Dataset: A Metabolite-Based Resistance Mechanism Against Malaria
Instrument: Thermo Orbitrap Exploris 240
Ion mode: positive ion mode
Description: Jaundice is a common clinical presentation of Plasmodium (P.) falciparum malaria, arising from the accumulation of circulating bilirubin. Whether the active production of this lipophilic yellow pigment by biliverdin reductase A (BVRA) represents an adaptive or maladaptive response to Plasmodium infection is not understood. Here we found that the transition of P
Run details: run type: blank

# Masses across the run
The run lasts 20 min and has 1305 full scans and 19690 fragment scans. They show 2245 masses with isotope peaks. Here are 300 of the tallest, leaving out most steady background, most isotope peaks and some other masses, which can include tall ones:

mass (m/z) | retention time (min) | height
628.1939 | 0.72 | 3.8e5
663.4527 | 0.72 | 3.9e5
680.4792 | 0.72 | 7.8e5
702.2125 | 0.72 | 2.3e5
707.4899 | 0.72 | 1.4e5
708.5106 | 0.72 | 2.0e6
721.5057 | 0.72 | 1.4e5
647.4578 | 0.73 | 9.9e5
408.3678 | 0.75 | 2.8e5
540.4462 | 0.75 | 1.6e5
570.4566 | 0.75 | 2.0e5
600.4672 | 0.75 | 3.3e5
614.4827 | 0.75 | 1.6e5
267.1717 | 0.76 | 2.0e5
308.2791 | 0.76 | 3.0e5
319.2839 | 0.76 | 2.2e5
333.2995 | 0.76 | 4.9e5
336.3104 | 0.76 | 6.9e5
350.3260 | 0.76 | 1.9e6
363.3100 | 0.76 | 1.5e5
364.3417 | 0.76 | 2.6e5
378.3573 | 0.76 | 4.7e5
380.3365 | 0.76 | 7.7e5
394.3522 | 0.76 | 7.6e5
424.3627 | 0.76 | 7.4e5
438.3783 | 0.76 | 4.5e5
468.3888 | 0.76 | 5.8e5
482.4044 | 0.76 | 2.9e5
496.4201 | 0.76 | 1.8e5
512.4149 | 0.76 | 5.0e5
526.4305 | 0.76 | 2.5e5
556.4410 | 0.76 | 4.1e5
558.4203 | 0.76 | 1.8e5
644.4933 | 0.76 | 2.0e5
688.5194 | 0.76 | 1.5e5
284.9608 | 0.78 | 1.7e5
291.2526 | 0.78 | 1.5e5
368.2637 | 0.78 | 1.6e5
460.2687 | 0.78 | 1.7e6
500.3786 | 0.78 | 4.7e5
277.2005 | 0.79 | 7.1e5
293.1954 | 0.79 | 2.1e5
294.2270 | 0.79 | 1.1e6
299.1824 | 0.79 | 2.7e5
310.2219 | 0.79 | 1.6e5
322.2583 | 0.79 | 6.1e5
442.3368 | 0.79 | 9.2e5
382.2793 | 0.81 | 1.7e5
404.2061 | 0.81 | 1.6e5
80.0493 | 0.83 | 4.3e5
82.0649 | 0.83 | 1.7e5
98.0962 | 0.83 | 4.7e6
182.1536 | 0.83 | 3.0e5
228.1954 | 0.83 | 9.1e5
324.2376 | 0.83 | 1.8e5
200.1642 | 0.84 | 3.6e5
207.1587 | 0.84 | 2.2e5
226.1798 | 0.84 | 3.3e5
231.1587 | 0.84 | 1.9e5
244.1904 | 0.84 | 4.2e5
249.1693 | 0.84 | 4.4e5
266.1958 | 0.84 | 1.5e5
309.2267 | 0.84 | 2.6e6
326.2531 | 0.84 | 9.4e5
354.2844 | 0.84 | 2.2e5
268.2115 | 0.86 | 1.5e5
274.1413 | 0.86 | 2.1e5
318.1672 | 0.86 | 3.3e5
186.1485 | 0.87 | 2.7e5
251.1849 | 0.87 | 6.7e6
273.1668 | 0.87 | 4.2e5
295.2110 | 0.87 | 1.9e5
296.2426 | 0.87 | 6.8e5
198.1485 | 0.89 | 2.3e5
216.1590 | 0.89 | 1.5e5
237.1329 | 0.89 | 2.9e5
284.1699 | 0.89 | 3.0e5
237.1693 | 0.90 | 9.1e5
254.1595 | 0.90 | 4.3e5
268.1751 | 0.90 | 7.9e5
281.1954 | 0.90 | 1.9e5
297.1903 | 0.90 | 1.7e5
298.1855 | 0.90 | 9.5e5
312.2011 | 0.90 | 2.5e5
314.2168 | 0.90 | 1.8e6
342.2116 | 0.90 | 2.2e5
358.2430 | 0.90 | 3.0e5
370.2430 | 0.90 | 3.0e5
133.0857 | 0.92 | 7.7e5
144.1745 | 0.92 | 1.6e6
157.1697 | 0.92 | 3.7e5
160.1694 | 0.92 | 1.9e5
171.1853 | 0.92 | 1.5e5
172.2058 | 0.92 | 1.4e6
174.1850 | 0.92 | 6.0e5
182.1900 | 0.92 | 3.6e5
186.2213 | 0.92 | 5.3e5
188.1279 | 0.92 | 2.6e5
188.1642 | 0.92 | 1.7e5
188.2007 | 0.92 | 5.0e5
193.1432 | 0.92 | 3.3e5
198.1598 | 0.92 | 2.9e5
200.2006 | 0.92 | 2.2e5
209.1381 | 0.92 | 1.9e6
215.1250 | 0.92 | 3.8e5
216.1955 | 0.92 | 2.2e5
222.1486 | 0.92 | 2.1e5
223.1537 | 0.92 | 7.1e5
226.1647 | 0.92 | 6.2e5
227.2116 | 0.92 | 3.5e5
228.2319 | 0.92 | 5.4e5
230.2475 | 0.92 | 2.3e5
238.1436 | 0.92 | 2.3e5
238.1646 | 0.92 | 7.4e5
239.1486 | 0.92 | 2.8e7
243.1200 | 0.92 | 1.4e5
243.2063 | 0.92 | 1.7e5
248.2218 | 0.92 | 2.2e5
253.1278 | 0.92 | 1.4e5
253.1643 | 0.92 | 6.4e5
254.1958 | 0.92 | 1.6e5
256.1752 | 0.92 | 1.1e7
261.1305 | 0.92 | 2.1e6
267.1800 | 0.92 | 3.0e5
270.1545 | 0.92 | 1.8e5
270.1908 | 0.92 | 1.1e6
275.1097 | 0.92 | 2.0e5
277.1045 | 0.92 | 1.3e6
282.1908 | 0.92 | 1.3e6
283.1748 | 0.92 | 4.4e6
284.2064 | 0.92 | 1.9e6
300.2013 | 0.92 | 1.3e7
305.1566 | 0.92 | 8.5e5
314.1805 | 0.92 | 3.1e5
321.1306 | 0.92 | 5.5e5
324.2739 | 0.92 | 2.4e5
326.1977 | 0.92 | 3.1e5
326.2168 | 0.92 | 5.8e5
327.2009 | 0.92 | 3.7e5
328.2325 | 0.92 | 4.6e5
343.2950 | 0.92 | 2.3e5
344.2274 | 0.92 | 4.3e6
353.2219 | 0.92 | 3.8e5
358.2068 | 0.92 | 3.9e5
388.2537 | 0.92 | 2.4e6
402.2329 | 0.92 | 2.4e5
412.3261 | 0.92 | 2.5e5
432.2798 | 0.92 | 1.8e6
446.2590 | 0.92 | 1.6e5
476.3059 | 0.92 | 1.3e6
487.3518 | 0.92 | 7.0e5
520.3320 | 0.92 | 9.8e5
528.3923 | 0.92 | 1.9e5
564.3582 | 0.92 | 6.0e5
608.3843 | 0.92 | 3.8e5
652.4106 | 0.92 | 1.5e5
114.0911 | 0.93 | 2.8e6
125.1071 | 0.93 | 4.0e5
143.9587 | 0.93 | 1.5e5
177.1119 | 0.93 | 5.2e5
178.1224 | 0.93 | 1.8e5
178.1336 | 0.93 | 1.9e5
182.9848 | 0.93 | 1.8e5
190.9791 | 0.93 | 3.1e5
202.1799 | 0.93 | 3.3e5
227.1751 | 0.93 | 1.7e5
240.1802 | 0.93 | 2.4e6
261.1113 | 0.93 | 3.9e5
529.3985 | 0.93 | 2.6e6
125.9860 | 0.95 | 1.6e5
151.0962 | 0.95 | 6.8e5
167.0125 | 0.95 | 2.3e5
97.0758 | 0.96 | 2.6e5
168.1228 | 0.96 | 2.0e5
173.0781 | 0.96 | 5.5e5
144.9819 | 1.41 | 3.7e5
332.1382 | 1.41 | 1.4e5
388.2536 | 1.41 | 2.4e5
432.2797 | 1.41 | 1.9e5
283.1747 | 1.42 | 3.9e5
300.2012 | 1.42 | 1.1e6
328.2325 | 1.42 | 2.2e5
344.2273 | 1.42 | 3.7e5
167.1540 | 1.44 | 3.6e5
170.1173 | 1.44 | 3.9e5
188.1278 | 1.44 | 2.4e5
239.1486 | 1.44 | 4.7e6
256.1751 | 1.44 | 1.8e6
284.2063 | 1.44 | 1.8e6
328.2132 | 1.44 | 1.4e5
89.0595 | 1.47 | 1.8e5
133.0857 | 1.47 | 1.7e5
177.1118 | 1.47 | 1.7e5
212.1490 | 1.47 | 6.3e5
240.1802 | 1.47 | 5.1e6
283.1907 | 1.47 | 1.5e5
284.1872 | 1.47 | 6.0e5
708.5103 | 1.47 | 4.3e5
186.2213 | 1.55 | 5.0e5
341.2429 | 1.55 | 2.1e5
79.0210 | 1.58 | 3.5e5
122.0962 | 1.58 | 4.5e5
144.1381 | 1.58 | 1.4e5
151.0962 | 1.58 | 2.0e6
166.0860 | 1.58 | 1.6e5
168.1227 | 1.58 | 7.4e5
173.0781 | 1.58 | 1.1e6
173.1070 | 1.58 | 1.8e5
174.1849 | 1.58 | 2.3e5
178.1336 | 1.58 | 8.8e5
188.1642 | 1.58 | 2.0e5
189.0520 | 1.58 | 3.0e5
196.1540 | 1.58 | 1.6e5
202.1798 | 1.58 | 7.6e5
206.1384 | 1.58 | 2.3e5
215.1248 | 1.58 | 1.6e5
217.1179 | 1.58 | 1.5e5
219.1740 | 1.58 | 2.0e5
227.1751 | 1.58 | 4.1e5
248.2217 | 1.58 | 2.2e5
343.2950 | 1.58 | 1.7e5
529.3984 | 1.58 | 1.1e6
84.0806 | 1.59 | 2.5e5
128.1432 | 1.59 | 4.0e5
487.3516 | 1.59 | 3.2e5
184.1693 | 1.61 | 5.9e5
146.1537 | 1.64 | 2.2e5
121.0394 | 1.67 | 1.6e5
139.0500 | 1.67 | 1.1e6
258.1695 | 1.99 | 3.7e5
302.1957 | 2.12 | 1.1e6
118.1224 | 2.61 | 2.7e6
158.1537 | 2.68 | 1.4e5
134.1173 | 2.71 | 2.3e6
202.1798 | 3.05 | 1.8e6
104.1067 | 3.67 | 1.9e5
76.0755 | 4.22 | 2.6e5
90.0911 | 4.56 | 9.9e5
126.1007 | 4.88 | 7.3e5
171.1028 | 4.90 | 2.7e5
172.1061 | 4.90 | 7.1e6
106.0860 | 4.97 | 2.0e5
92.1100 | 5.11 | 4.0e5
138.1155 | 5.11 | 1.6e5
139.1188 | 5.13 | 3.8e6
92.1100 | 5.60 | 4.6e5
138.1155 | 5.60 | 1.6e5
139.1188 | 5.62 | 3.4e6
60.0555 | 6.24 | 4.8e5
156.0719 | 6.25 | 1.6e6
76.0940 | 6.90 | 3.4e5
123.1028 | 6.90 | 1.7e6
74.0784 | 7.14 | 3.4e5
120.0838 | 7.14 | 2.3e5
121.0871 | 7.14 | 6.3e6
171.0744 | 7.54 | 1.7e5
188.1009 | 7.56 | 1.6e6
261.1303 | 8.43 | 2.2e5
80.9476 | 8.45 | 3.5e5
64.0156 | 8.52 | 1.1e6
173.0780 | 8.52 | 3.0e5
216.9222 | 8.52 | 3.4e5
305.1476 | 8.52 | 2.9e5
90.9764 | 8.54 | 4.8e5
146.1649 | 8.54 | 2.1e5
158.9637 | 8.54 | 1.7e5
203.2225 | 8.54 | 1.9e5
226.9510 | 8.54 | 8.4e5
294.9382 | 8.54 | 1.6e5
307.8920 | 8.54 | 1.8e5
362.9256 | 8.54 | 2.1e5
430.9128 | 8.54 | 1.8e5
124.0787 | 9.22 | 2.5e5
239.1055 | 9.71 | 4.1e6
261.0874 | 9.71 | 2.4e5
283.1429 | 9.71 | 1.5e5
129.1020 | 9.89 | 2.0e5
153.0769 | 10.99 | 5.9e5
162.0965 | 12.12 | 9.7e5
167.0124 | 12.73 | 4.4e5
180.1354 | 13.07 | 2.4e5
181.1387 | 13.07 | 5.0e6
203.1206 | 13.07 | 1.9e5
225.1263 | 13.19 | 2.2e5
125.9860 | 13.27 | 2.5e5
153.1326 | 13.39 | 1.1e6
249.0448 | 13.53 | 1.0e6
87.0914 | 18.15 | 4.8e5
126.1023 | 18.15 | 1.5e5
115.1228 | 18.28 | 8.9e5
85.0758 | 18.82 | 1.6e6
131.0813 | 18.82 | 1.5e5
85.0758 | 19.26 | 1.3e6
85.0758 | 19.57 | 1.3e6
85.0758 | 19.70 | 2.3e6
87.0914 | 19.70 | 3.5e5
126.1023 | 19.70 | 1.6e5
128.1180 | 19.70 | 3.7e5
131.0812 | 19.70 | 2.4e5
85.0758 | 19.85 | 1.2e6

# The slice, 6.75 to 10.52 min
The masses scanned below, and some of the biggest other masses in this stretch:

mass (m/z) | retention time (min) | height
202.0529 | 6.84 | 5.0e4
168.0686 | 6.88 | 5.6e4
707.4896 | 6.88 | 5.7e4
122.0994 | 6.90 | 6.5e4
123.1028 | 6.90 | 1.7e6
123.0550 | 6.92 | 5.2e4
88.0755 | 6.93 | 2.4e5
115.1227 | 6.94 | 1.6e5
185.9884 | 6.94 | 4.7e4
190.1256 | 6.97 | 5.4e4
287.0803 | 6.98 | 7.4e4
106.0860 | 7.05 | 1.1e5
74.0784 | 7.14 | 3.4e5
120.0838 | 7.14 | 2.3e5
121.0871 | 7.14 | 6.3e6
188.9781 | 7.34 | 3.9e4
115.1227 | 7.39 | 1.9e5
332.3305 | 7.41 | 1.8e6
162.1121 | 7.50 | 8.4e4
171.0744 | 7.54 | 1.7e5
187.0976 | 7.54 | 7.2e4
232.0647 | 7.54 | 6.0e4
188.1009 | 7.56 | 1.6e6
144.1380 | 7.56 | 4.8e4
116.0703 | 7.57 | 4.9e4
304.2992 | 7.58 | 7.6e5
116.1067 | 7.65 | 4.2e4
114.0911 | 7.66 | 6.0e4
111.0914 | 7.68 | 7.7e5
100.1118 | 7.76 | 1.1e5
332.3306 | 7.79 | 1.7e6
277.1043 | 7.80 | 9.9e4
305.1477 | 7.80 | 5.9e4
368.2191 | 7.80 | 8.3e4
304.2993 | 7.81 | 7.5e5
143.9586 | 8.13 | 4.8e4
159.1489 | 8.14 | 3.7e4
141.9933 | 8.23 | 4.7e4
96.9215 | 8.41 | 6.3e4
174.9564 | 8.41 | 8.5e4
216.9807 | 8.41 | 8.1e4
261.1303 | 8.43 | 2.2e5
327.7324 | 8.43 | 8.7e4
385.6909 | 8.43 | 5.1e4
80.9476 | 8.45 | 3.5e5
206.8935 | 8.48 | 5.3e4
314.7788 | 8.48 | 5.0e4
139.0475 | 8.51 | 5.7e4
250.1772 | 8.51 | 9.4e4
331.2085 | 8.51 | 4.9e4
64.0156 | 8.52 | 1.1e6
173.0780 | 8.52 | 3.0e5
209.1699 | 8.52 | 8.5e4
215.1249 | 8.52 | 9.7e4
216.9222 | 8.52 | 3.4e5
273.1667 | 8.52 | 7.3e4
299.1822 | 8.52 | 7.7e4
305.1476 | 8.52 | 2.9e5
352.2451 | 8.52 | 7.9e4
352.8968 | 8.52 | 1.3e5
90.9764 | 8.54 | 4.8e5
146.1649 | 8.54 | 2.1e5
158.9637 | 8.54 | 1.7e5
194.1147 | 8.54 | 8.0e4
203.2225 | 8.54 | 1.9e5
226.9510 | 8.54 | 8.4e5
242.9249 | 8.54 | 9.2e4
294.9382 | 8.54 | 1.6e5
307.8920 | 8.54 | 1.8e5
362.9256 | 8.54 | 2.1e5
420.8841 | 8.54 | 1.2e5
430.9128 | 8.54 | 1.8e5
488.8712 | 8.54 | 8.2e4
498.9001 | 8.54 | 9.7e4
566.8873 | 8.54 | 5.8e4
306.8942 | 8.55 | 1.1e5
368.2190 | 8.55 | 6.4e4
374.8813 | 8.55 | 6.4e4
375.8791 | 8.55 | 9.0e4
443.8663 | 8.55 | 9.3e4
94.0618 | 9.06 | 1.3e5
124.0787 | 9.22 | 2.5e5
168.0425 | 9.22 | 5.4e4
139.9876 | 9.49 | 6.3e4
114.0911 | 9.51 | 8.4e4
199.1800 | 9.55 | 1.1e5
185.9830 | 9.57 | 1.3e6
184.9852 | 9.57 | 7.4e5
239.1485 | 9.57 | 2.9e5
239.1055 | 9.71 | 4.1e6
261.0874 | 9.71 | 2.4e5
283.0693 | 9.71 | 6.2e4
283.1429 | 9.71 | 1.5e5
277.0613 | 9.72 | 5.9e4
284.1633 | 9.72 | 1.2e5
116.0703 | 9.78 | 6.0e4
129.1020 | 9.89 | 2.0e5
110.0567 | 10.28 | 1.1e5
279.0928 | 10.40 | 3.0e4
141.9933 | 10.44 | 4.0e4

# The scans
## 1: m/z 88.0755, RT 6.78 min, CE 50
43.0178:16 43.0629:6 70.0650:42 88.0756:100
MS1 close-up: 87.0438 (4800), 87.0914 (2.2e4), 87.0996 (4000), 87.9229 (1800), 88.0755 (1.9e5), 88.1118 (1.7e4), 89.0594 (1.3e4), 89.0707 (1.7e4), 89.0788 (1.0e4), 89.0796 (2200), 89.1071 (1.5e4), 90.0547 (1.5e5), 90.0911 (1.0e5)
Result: Likely formula C4H9NO ([M+H]+, ion C4H10NO+).
Peak assignments: 88.0756: precursor; 70.0650: C4H8N+ loss of H2O; 43.0178: C2H3O+ loss of C2H7N
Ranked candidates for C4H9NO [M+H]+: 2-(1-Aziridinyl)ethanol, OCCN1CC1 (25%); other (75%)

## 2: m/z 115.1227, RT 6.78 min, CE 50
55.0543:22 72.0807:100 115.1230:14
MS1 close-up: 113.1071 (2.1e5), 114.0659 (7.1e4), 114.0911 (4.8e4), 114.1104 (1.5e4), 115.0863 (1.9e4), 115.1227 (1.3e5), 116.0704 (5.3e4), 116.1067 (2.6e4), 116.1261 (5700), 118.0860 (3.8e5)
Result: Likely formula C6H14N2 ([M+H]+, ion C6H15N2+).
Peak assignments: 115.1230: precursor; 72.0807: C4H10N+ loss of C2H5N; 55.0543: C4H7+ loss of C2H8N2
Ranked candidates for C6H14N2 [M+H]+: 2,4,5-trimethylimidazolidine, CC1NC(C)C(C)N1 (5%); 2-methyl-1,3-diazepane, CC1NCCCCN1 (4%); N'-ethenylbutane-1,4-diamine, C=CNCCCCN (4%); 2-(aziridin-1-yl)-2-methylpropan-1-amine, CC(C)(CN)N1CC1 (3%); other (84%)

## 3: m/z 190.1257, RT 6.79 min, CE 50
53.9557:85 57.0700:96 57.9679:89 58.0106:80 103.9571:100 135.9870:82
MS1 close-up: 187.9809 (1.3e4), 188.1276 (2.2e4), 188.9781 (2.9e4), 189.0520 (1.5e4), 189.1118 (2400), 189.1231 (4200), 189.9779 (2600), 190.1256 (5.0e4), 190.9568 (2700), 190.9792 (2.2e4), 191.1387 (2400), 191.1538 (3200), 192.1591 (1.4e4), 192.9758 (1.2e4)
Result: Best ion formula, uncertain: C9H20NOS+. Much of the strong signal is not assigned to this ion.

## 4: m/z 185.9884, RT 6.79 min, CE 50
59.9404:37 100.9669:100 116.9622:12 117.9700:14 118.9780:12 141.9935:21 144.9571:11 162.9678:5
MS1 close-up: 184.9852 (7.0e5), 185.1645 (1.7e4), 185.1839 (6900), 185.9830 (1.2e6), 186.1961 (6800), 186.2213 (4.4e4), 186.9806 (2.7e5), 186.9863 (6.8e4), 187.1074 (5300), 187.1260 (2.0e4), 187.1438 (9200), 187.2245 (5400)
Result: Likely inorganic or metal-containing ion. The spectrum may be mixed.

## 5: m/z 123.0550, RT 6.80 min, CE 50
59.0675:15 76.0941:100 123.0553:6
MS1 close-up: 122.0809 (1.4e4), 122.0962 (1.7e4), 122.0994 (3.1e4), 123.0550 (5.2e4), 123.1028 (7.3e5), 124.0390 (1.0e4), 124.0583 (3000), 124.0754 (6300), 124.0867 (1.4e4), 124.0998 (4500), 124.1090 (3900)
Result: Best ion formula, uncertain: C6H7N2O+. Much of the strong signal is not assigned to this ion. The spectrum may be mixed.

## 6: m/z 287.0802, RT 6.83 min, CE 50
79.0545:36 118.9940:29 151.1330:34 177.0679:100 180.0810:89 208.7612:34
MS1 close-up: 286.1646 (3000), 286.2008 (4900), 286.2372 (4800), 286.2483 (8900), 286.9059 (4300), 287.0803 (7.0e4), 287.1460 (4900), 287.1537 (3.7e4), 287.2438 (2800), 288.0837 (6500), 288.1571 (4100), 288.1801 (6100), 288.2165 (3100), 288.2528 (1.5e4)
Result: Best ion formula, uncertain: C9H21O6P2+. A better scan would help confirm this.

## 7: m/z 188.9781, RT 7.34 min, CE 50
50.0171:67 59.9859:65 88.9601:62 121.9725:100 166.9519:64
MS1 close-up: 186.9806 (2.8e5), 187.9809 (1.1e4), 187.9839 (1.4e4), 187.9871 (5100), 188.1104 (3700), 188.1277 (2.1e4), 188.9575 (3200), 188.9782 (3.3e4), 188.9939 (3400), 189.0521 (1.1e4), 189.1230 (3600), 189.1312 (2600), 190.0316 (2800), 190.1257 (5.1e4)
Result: Likely inorganic or metal-containing ion.

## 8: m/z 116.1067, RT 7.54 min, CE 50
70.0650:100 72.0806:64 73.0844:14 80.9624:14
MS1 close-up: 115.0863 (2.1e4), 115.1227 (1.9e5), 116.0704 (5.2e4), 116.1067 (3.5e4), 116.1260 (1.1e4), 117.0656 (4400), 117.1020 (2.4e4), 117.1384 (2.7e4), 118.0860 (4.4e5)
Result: Ion formula C6H14NO+; adduct and structure open.
Peak assignments: 72.0806: C4H10N+ loss of C2H4O; 70.0650: C4H8N+ loss of C2H6O

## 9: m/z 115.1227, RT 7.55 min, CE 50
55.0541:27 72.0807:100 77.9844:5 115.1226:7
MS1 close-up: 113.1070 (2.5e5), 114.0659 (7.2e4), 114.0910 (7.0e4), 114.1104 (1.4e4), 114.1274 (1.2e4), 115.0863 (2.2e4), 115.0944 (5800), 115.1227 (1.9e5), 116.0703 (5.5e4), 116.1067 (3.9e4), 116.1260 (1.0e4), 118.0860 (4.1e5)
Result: Ion formula C6H15N2+; adduct and structure open.
Peak assignments: 115.1226: precursor; 72.0807: C4H10N+ loss of C2H5N; 55.0541: C4H7+ loss of C2H8N2

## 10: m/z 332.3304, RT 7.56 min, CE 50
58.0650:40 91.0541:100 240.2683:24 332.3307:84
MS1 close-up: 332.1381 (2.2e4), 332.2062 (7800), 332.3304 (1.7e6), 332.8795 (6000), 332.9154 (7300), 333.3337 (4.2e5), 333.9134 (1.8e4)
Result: [M]+ of C23H42N: Benzyl-dimethyl-tetradecylammonium, CCCCCCCCCCCCCC[N+](C)(C)Cc1ccccc1, or an isomer much like it. Likely class: Benzene and substituted derivatives.
Peak assignments: 332.3307: precursor; 240.2683: C16H34N+ loss of C7H8; 91.0541: C7H7+; 58.0650: C3H8N+

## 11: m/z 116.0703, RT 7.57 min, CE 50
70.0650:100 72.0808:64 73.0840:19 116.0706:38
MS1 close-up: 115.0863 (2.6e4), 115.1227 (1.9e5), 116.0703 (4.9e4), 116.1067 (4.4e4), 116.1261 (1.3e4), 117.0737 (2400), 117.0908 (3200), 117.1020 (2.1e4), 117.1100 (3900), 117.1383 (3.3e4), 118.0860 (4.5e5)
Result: [M+H]+ of C5H9NO2: Proline, O=C(O)C1CCCN1. Likely class: Carboxylic acids and derivatives.
Peak assignments: 116.0706: precursor; 72.0808: C4H10N+ loss of CO2; 70.0650: C4H8N+ pyrrolinium (proline/pyrrolidine immonium)
Ranked candidates for C5H9NO2 [M+H]+: Proline, O=C(O)C1CCCN1 (94%); other (6%)

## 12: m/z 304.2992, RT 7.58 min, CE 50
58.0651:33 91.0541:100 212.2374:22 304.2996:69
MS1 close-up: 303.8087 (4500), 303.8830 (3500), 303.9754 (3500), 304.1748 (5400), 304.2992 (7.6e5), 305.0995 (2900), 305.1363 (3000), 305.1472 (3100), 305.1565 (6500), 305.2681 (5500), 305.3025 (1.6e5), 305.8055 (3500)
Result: [M]+ of C21H38N: Benzododecinium, CCCCCCCCCCCC[N+](C)(C)Cc1ccccc1, or an isomer much like it. Likely class: Benzene and substituted derivatives.
Peak assignments: 304.2996: precursor; 212.2374: C14H30N+ loss of C7H8; 91.0541: C7H7+; 58.0651: C3H8N+

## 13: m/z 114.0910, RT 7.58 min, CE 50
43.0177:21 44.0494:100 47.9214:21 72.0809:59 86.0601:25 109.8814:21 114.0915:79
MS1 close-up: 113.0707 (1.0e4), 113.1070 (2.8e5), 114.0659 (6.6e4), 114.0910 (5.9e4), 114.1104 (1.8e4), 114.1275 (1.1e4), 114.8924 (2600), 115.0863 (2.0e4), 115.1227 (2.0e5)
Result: Ion formula C6H12NO+; adduct and structure open.
Peak assignments: 114.0915: precursor; 86.0601: C4H8NO+ loss of C2H4; 72.0809: C4H10N+ loss of C2H2O; 44.0494: C2H6N+ loss of C4H6O; 43.0177: C2H3O+ loss of C4H9N

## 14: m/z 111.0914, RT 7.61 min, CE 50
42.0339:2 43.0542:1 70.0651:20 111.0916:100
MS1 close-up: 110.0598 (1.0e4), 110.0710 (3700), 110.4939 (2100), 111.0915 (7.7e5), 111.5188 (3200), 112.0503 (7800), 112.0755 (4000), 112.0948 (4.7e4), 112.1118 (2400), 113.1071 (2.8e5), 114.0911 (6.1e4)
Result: Ion formula C6H11N2+; adduct and structure open.
Peak assignments: 111.0916: precursor; 70.0651: C4H8N+ loss of C2H3N; 43.0542: C3H7+ loss of C3H4N2; 42.0339: C2H4N+ loss of C4H7N

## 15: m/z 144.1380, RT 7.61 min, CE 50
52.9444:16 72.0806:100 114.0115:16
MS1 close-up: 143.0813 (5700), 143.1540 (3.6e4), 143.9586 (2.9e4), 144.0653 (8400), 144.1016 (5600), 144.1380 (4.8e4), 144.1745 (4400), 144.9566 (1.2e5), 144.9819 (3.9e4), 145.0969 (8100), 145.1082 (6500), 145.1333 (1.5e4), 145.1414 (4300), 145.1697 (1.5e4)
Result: Ion formula C8H18NO+; adduct and structure open.
Peak assignments: 72.0806: C4H10N+ loss of C4H8O

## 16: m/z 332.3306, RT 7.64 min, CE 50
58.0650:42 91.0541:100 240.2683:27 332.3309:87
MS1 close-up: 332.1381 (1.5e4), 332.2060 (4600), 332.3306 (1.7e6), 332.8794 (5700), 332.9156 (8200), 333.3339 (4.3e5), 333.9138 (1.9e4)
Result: Ion formula C23H42N+; adduct and structure open.
Peak assignments: 332.3309: precursor; 240.2683: C16H34N+ loss of C7H8; 91.0541: C7H7+; 58.0650: C3H8N+

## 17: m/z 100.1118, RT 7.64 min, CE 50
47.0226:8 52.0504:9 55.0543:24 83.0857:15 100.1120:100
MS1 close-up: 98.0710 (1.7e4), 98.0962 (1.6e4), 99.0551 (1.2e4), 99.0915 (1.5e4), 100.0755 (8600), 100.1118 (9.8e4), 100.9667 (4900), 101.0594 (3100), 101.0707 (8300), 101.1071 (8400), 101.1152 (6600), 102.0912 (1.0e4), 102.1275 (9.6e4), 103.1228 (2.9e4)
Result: Ion formula C6H14N+; adduct and structure open.
Peak assignments: 100.1120: precursor; 83.0857: C6H11+ loss of NH3; 55.0543: C4H7+ loss of C2H7N

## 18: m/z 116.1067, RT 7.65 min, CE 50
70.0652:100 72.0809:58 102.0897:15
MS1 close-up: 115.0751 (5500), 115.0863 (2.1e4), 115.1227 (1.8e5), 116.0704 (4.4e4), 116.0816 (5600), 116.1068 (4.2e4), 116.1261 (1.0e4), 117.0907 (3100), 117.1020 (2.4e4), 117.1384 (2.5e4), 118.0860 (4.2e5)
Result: Ion formula C6H14NO+; adduct and structure open.
Peak assignments: 72.0809: C4H10N+ loss of C2H4O; 70.0652: C4H8N+ loss of C2H6O

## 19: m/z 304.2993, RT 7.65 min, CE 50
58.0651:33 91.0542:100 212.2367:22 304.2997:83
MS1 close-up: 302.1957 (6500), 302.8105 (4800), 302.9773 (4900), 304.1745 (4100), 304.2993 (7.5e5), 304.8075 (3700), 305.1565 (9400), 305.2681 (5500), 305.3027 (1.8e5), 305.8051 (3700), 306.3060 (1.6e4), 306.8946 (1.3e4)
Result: Ion formula C21H38N+; adduct and structure open. Likely class: Benzene and substituted derivatives.
Peak assignments: 304.2997: precursor; 212.2367: C14H30N+ loss of C7H8; 91.0542: C7H7+; 58.0651: C3H8N+

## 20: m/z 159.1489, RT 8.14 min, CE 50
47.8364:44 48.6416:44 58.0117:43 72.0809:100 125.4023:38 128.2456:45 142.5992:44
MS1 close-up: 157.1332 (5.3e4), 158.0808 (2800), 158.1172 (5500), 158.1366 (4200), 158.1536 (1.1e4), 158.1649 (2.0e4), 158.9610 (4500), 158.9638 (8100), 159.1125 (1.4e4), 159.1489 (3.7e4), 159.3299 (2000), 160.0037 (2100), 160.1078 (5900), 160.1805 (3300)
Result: Ion formula C8H19N2O+; adduct and structure open. Another ion of the same compound would help confirm this. Much of the strong signal is not assigned to this ion.

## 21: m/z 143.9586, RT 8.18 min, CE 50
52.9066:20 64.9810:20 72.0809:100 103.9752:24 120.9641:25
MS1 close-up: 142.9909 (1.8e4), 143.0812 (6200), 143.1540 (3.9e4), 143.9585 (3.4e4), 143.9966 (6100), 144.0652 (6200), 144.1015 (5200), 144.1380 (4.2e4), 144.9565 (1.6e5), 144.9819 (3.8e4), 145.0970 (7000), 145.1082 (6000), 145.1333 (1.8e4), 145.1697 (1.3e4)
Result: Likely inorganic or metal-containing ion. The spectrum may be mixed.

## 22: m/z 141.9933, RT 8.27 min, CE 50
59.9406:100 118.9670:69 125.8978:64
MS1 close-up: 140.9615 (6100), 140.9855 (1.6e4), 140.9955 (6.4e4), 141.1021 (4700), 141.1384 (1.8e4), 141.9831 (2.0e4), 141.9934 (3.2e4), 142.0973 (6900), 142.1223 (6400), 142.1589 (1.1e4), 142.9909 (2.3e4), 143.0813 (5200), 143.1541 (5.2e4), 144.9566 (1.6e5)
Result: Likely inorganic or metal-containing ion. A better scan would help confirm this. The spectrum may be mixed.

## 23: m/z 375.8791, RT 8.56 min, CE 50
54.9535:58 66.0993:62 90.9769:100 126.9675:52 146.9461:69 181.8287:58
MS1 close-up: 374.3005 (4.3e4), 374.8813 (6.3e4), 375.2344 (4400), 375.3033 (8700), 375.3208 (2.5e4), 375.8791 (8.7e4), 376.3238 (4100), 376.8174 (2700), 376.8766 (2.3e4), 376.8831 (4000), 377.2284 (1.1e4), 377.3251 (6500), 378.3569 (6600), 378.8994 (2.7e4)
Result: Likely inorganic or metal-containing ion.

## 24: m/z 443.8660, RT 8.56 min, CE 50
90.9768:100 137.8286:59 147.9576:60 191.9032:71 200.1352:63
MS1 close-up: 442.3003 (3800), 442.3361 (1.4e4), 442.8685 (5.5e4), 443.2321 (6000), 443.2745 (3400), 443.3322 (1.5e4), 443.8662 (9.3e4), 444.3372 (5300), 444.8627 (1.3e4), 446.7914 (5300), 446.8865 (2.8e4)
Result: Likely inorganic or metal-containing ion.

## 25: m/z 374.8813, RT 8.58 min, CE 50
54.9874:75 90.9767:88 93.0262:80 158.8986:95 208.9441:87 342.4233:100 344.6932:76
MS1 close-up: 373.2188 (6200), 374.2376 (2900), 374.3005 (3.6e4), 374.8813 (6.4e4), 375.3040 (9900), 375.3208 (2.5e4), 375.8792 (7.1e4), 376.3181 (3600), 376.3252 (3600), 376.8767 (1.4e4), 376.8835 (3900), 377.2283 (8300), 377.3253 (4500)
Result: Likely inorganic or metal-containing ion.

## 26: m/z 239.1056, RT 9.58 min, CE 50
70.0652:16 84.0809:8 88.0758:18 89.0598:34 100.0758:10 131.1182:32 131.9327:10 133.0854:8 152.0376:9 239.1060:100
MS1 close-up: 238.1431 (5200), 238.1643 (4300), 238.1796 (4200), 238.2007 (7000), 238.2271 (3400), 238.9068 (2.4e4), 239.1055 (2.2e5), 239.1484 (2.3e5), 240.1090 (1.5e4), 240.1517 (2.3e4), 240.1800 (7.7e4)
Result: [M+H]+ of C8H18N2O4S, probably 4-(2-Hydroxyethyl)-1-piperazineethanesulfonic acid, O=S(=O)(O)CCN1CCN(CCO)CC1. The spectrum may be mixed.
Peak assignments: 239.1060: precursor; 152.0376: C4H10NO3S+ loss of C4H9NO; 133.0854: C6H13O3+; 131.1182: C6H15N2O+ from *N1CCN(CCO)CC1; 100.0758: C5H10NO+; 89.0598: C4H9O2+; 88.0758: C4H10NO+; 84.0809: C5H10N+; 70.0652: C4H8N+
Ranked candidates for C8H18N2O4S [M+H]+: 4-(2-Hydroxyethyl)-1-piperazineethanesulfonic acid, O=S(=O)(O)CCN1CCN(CCO)CC1 (84%); other (16%)

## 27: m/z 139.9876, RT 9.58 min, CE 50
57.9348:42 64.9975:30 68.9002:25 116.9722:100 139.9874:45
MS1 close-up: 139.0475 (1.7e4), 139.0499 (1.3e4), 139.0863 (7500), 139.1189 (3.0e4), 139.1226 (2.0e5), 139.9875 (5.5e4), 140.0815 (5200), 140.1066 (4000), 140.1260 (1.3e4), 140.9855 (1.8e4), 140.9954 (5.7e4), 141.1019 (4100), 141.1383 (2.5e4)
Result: Likely inorganic or metal-containing ion. A better scan would help confirm this.

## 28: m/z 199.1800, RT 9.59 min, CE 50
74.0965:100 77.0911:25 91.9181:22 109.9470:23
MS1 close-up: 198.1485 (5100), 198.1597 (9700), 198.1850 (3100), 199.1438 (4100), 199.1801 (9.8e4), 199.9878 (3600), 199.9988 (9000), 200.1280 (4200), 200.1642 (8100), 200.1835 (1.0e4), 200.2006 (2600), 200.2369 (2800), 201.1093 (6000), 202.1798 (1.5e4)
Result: Best ion formula, uncertain: C11H23N2O+.
Peak assignments: 74.0965: C4H12N+

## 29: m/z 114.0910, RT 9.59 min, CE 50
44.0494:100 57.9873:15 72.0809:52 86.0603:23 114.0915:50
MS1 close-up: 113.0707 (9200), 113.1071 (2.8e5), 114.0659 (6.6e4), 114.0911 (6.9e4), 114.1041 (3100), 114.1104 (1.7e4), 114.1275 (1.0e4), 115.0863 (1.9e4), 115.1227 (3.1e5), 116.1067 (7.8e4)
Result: Likely formula C6H11NO ([M+H]+, ion C6H12NO+). The spectrum may be mixed.
Peak assignments: 114.0915: precursor; 86.0603: C4H8NO+ loss of C2H4; 72.0809: C4H10N+ loss of C2H2O; 44.0494: C2H6N+ loss of C4H6O
Ranked candidates: N-acetylpyrrolidine, CC(=O)N1CCCC1 as [M+H]+ (6%); N-ethyl-N-(2-hydroxyethyl)acetamide, CCN(CCO)C(C)=O as [M+H-H2O]+ (in silico) (5%); other (89%)

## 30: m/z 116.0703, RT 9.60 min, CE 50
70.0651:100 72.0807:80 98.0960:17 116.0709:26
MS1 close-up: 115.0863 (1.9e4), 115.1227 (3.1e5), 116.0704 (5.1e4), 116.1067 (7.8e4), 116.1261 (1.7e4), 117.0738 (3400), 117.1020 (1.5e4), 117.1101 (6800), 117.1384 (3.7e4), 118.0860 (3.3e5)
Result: Tentatively Proline, O=C(O)C1CCCN1 (C5H9NO2, [M+H]+). The spectrum may be mixed.
Peak assignments: 116.0709: precursor; 72.0807: C4H10N+ loss of CO2; 70.0651: C4H8N+ loss of CH2O2
Ranked candidates for C5H9NO2 [M+H]+: Proline, O=C(O)C1CCCN1 (52%); Allylglycine, C=CCC(N)C(=O)O (3%); other (45%)

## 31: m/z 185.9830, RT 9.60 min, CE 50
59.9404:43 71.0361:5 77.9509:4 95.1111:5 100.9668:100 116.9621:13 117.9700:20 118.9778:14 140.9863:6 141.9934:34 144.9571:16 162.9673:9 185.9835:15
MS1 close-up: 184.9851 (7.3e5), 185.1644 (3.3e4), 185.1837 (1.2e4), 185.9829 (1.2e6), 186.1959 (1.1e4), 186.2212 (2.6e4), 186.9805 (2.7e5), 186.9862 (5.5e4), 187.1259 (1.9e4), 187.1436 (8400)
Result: Likely inorganic or metal-containing ion.

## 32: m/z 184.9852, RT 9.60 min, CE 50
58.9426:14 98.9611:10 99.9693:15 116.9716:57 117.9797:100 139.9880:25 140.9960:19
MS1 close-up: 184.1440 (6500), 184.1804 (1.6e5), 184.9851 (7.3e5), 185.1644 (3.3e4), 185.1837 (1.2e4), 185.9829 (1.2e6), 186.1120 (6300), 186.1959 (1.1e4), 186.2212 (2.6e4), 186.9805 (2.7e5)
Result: Likely inorganic or metal-containing ion.

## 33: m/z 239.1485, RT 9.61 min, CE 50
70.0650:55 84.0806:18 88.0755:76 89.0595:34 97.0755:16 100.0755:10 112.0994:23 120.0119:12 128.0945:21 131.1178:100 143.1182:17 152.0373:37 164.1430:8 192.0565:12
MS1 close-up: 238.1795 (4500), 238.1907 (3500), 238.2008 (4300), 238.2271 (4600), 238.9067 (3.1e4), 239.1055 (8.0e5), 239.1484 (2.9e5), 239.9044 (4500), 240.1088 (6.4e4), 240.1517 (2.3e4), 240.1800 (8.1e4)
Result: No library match. No formula scored well. The spectrum may be mixed.

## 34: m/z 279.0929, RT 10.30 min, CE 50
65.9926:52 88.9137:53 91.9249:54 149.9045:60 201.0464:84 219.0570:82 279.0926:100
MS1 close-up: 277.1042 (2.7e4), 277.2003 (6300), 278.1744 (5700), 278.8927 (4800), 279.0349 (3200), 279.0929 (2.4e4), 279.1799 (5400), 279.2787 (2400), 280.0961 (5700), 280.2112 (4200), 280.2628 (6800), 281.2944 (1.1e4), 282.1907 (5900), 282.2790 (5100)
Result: Tentatively Triphenylphosphine oxide, O=P(c1ccccc1)(c1ccccc1)c1ccccc1 (C18H15OP, [M+H]+). Much of the strong signal is not assigned to this ion.

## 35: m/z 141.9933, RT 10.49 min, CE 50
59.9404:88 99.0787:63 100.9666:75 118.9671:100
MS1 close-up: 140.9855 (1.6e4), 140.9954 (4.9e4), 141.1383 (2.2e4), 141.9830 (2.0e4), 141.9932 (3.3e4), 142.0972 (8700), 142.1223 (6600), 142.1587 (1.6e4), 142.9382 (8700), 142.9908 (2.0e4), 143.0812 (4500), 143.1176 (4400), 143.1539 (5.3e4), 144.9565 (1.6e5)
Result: Likely inorganic or metal-containing ion. The spectrum may be mixed.

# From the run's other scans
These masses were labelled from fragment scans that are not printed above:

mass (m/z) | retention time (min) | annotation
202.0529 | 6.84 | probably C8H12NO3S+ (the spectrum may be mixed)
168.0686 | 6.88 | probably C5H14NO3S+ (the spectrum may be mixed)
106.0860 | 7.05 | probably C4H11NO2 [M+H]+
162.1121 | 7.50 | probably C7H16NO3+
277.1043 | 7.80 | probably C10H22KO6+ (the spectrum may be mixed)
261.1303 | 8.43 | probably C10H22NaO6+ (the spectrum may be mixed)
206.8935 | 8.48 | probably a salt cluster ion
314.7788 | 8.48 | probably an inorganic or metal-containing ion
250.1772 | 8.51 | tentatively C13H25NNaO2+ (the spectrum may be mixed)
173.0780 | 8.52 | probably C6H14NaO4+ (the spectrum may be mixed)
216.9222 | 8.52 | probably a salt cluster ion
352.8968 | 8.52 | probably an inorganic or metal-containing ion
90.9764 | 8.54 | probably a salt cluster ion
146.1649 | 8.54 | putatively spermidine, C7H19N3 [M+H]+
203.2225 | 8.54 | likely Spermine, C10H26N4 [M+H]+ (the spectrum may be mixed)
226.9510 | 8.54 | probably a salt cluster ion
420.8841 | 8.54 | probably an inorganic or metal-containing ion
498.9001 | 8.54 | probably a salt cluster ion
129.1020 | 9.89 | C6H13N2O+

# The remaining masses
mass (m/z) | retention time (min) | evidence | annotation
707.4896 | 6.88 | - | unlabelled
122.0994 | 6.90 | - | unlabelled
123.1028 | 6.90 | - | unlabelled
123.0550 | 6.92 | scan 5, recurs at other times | tentatively C6H7N2O+ (the spectrum may be mixed) (perhaps background, or a peak's tail)
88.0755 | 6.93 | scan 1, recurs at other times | probably C4H9NO [M+H]+ (perhaps background, or a peak's tail)
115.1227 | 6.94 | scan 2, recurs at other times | probably C6H14N2 [M+H]+ (perhaps background, or a peak's tail)
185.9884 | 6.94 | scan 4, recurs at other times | probably an inorganic or metal-containing ion (perhaps background, or a peak's tail)
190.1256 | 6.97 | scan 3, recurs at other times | tentatively C9H20NOS+ (the spectrum may be mixed) (perhaps background, or a peak's tail)
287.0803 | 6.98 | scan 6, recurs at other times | tentatively C9H21O6P2+ (perhaps background, or a peak's tail)
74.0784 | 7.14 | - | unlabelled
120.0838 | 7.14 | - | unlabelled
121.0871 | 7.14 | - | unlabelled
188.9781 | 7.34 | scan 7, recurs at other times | probably an inorganic or metal-containing ion (perhaps background, or a peak's tail)
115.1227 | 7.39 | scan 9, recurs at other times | C6H15N2+ (perhaps background, or a peak's tail)
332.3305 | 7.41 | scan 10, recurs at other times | Benzyl-dimethyl-tetradecylammonium or an isomer, C23H42N [M]+, usually a lab contaminant (perhaps background, or a peak's tail)
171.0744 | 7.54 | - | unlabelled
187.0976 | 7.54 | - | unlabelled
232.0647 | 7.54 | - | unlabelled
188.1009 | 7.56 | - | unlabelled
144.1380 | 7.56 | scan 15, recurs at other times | C8H18NO+ (perhaps background, or a peak's tail)
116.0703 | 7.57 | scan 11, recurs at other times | Proline, C5H9NO2 [M+H]+ (perhaps background, or a peak's tail)
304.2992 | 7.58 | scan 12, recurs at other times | Benzododecinium or an isomer, C21H38N [M]+, usually a lab contaminant (perhaps background, or a peak's tail)
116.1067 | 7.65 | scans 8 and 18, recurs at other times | C6H14NO+ (perhaps background, or a peak's tail)
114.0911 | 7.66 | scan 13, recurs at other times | C6H12NO+ (perhaps background, or a peak's tail)
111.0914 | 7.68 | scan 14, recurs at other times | C6H11N2+ (perhaps background, or a peak's tail)
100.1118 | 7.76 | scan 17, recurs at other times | C6H14N+ (perhaps background, or a peak's tail)
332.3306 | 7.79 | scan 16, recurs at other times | C23H42N+ (perhaps background, or a peak's tail)
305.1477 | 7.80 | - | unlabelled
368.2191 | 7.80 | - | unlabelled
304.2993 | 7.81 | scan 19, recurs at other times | C21H38N+ (perhaps background, or a peak's tail)
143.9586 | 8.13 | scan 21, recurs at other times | probably an inorganic or metal-containing ion (perhaps background, or a peak's tail)
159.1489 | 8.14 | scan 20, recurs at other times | probably C8H19N2O+ (the spectrum may be mixed) (perhaps background, or a peak's tail)
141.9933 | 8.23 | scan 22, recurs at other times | probably an inorganic or metal-containing ion (perhaps background, or a peak's tail)
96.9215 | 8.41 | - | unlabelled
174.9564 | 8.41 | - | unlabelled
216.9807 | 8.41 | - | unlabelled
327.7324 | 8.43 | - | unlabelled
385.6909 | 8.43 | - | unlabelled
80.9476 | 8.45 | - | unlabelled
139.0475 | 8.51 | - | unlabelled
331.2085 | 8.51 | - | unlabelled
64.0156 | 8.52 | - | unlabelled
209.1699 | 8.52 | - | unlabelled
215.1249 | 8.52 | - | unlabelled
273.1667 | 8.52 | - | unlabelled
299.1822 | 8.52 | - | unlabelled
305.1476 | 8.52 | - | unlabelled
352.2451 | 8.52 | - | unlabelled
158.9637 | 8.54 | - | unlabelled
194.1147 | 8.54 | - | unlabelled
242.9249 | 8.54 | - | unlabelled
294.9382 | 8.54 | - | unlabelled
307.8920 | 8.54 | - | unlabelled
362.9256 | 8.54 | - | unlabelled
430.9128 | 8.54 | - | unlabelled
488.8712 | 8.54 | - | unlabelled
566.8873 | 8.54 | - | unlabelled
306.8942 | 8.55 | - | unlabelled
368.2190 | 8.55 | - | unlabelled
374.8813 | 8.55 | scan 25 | probably an inorganic or metal-containing ion
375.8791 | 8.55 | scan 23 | probably an inorganic or metal-containing ion
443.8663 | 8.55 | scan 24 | probably an inorganic or metal-containing ion
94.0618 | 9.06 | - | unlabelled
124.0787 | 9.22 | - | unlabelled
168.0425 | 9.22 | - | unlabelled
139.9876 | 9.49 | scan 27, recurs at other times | probably an inorganic or metal-containing ion (perhaps background, or a peak's tail)
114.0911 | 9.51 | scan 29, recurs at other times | probably C6H11NO [M+H]+ (the spectrum may be mixed) (perhaps background, or a peak's tail)
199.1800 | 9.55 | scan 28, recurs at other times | tentatively C11H23N2O+ (perhaps background, or a peak's tail)
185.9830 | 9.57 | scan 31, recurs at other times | probably an inorganic or metal-containing ion (perhaps background, or a peak's tail)
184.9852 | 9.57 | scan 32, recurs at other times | probably an inorganic or metal-containing ion (perhaps background, or a peak's tail)
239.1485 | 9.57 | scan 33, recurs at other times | unlabelled (perhaps background, or a peak's tail)
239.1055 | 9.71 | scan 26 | likely 4-(2-Hydroxyethyl)-1-piperazineethanesulfonic acid, C8H18N2O4S [M+H]+ (the spectrum may be mixed), usually a lab contaminant
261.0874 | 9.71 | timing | probably [M+Na]+ of the molecule that gives 239.1055 (C8H18N2O4S), usually a lab contaminant
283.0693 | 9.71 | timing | probably [M+2Na-H]+ of the molecule that gives 239.1055 (C8H18N2O4S), usually a lab contaminant
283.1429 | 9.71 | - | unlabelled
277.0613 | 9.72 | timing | probably [M+K]+ of the molecule that gives 239.1055 (C8H18N2O4S), usually a lab contaminant
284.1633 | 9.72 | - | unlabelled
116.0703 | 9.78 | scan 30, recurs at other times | tentatively Proline, C5H9NO2 [M+H]+ (the spectrum may be mixed) (perhaps background, or a peak's tail)
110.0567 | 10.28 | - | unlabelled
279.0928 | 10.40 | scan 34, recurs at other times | tentatively Triphenylphosphine oxide, C18H15OP [M+H]+ (the spectrum may be mixed), usually a lab contaminant (perhaps background, or a peak's tail)
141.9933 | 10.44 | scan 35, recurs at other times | probably an inorganic or metal-containing ion (perhaps background, or a peak's tail)

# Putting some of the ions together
- At 9.71 min, 4 masses probably come from one molecule, likely 4-(2-Hydroxyethyl)-1-piperazineethanesulfonic acid (C8H18N2O4S), usually a lab contaminant: 239.1055 [M+H]+, 261.0874 [M+Na]+, 277.0613 [M+K]+ and 283.0693 [M+2Na-H]+.